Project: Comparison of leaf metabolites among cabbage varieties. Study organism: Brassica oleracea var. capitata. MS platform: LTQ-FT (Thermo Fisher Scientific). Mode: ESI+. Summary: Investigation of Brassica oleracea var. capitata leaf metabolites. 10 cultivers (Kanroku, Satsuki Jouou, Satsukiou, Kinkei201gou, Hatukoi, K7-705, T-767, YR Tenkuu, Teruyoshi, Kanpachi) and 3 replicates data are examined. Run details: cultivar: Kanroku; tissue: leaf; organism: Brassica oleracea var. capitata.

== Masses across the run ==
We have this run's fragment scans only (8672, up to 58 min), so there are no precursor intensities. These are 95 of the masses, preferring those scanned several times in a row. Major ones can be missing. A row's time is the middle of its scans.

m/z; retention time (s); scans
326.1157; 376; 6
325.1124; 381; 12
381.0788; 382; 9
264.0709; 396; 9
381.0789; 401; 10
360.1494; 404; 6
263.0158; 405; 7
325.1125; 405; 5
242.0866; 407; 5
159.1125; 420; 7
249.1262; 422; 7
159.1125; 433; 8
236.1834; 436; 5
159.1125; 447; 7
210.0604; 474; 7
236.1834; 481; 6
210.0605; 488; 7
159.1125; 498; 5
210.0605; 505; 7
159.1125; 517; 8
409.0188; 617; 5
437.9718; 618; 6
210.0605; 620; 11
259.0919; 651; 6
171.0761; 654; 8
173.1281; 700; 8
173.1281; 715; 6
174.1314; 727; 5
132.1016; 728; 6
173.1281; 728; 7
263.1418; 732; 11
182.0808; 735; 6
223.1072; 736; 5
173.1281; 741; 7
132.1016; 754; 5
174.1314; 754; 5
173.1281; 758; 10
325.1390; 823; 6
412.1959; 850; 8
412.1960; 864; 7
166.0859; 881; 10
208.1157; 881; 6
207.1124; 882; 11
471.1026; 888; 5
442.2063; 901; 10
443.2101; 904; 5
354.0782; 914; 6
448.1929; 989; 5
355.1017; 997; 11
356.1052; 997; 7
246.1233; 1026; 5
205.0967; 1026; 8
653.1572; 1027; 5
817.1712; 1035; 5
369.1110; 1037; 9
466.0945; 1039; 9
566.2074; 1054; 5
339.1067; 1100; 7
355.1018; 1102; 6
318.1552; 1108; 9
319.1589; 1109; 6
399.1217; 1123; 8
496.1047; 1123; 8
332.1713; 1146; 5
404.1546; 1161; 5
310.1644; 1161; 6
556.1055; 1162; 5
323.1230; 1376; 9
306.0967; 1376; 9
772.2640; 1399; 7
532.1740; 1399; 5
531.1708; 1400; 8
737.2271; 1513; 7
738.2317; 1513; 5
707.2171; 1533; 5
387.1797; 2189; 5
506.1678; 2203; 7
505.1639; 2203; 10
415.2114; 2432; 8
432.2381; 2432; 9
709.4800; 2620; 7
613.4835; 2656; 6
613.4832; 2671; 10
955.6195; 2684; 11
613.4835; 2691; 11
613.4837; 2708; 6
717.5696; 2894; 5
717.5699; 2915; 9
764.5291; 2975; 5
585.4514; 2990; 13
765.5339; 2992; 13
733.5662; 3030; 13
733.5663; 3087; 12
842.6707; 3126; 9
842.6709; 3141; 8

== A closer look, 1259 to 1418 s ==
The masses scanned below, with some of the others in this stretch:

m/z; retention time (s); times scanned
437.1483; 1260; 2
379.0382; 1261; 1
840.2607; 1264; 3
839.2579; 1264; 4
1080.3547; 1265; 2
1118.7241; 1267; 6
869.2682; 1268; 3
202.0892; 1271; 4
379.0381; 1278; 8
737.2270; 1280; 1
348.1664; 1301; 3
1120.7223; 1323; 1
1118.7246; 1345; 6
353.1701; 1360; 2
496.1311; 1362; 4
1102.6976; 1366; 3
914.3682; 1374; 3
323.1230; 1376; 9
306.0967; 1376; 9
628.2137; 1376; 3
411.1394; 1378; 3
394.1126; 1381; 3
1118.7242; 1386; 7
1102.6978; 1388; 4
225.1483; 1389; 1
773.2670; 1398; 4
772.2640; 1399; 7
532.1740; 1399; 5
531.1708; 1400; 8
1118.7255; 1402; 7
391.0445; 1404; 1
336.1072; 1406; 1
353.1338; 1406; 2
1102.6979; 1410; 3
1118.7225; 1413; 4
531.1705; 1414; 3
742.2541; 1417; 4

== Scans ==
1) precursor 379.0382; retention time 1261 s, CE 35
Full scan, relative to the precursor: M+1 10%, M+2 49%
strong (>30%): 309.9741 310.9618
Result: Reads as inorganic or metal-containing ion. A better scan would help confirm this.

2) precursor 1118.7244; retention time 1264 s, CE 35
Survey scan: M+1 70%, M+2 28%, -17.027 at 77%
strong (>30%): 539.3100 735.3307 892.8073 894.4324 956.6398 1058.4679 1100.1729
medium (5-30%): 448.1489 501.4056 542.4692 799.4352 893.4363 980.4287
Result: Tentative composition C60H96N9O11+. This ion alone may not settle the call. Much of the strong signal is not assigned to this ion.

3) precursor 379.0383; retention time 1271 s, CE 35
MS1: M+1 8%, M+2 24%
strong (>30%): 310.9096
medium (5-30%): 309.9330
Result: Reads as inorganic or metal-containing ion. A better scan would help confirm this.

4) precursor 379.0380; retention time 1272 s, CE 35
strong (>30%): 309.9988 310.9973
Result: Reads as inorganic or metal-containing ion. A better scan would help confirm this.

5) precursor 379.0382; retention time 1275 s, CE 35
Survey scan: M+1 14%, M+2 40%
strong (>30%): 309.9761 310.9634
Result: Reads as inorganic or metal-containing ion. A better scan would help confirm this.

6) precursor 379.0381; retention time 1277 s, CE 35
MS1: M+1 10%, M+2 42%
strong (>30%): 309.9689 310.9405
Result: Reads as inorganic or metal-containing ion. A better scan would help confirm this.

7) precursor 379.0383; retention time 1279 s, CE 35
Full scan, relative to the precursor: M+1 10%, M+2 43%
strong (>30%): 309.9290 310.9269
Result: Reads as inorganic or metal-containing ion. A better scan would help confirm this.

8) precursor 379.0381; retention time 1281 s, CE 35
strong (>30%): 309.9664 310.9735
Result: Reads as inorganic or metal-containing ion. A better scan would help confirm this.

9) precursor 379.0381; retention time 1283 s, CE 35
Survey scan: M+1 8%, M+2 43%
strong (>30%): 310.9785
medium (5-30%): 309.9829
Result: Reads as inorganic or metal-containing ion. A better scan would help confirm this.

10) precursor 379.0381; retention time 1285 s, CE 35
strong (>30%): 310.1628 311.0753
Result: Reads as inorganic or metal-containing ion. A better scan would help confirm this.

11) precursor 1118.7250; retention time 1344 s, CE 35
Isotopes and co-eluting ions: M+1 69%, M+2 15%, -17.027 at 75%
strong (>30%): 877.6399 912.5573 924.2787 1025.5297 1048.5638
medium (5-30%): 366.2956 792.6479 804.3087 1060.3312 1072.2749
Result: Tentative composition C60H96N9O11+. This ion alone may not settle the call. Much of the strong signal is not assigned to this ion.

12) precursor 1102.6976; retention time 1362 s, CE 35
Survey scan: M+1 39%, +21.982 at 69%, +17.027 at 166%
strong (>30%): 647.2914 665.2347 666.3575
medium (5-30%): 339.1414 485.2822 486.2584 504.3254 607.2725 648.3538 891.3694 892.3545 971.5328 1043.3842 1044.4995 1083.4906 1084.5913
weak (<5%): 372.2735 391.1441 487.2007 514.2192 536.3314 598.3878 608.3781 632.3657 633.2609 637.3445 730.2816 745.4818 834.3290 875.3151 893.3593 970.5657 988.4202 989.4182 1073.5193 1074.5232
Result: Tentatively Aureobasidin A, CCC(C)C1NC(=O)C2CCCN2C(=O)C(Cc2ccccc2)N(C)C(=O)C(Cc2ccccc2)NC(=O)C(C(C)C)N(C)C(=O)C(C(C)CC)OC(=O)C(C(C)(C)O)N(C)C(=O)C(CC(C)C)NC(=O)C(C(C)C)N(C)C1=O or a related isomer (C60H92N8O11, [M+H]+). What was isolated is the M+1 isotope of that ion.

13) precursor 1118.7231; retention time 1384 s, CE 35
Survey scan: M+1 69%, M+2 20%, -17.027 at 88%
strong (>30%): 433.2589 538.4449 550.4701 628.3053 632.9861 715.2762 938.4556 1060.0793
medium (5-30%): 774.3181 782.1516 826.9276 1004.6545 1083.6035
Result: Tentative composition C60H96N9O11+. This ion alone may not settle the call. Much of the strong signal is not assigned to this ion.

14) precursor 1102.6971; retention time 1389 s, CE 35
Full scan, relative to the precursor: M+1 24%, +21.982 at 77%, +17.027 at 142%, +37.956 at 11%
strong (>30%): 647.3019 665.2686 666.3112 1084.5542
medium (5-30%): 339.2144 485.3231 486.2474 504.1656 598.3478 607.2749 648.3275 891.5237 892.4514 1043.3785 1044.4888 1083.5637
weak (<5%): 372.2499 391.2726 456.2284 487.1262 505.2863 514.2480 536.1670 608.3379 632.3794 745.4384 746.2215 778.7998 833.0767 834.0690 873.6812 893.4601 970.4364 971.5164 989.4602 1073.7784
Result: Tentatively Aureobasidin A, CCC(C)C1NC(=O)C2CCCN2C(=O)C(Cc2ccccc2)N(C)C(=O)C(Cc2ccccc2)NC(=O)C(C(C)C)N(C)C(=O)C(C(C)CC)OC(=O)C(C(C)(C)O)N(C)C(=O)C(CC(C)C)NC(=O)C(C(C)C)N(C)C1=O or a related isomer (C60H92N8O11, [M+H]+). What was isolated is the M+1 isotope of that ion.

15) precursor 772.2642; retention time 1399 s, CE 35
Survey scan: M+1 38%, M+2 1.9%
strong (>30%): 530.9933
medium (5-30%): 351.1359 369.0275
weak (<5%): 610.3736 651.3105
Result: Tentatively 3',6-Disinapoylsucrose, COc1cc(C=CC(=O)OCC2OC(OC3(CO)OC(CO)C(O)C3OC(=O)C=Cc3cc(OC)c(O)c(OC)c3)C(O)C(O)C2O)cc(OC)c1O or a related isomer (C34H42O19, [M+NH4]+). A better scan would help confirm this.
Peaks: m/z 351.1359 C25H19O2+ | m/z 530.9933 C18H11O19+

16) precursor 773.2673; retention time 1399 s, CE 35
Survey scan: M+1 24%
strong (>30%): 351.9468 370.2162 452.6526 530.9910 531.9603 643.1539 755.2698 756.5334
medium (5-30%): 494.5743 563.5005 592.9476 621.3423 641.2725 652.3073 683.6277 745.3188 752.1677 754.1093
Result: Tentative composition C34H46NO19+. What was isolated is the M+1 isotope of that ion.

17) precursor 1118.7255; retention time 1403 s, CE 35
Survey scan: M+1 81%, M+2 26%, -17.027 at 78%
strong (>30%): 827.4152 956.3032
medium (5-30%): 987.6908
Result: Tentative composition C60H96N9O11+. This ion alone may not settle the call. Much of the strong signal is not assigned to this ion.

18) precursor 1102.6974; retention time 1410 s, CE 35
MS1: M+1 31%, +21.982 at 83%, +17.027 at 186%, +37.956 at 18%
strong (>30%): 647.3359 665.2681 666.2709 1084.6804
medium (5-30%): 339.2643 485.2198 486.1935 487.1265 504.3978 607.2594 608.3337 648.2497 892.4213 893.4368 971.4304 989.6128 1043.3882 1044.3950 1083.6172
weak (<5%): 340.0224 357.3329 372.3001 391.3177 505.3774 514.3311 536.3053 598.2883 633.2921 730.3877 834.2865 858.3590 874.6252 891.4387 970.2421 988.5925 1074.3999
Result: Tentatively Aureobasidin A, CCC(C)C1NC(=O)C2CCCN2C(=O)C(Cc2ccccc2)N(C)C(=O)C(Cc2ccccc2)NC(=O)C(C(C)C)N(C)C(=O)C(C(C)CC)OC(=O)C(C(C)(C)O)N(C)C(=O)C(CC(C)C)NC(=O)C(C(C)C)N(C)C1=O or a related isomer (C60H92N8O11, [M+H]+). What was isolated is the M+1 isotope of that ion.

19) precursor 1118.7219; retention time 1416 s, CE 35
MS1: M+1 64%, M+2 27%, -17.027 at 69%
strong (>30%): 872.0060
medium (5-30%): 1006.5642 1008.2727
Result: Tentative composition C60H96N9O11+. This ion alone may not settle the call. Much of the strong signal is not assigned to this ion.

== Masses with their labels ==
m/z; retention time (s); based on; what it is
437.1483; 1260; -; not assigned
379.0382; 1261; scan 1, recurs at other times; probably an inorganic or metal-containing ion (perhaps background, or a peak's tail)
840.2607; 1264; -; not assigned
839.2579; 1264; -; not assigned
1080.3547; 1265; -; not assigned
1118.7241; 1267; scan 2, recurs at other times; tentatively C60H96N9O11+ (the spectrum may be mixed) (perhaps background, or a peak's tail)
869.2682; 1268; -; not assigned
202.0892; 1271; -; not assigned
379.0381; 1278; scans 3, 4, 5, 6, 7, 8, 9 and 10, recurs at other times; probably an inorganic or metal-containing ion (perhaps background, or a peak's tail)
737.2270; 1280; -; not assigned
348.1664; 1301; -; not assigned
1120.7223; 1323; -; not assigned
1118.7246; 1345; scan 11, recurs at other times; tentatively C60H96N9O11+ (the spectrum may be mixed) (perhaps background, or a peak's tail)
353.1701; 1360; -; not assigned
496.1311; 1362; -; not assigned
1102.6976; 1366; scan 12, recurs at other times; perhaps an isotope peak of C60H93N8O11+ (perhaps background, or a peak's tail)
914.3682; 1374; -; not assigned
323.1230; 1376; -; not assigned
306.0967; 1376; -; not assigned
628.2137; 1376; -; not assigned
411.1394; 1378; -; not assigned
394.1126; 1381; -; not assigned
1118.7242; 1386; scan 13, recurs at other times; tentatively C60H96N9O11+ (the spectrum may be mixed) (perhaps background, or a peak's tail)
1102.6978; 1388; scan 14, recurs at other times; perhaps an isotope peak of C60H93N8O11+ (perhaps background, or a peak's tail)
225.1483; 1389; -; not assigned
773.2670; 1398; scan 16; perhaps an isotope peak of C34H46NO19+
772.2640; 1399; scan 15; tentatively 3',6-Disinapoylsucrose or an isomer, C34H42O19 [M+NH4]+
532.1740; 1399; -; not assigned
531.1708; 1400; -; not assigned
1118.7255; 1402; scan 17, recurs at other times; tentatively C60H96N9O11+ (the spectrum may be mixed) (perhaps background, or a peak's tail)
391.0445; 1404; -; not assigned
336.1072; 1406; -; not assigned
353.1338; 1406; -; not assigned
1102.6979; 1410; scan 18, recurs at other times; perhaps an isotope peak of C60H93N8O11+ (perhaps background, or a peak's tail)
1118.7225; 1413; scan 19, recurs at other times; tentatively C60H96N9O11+ (the spectrum may be mixed) (perhaps background, or a peak's tail)
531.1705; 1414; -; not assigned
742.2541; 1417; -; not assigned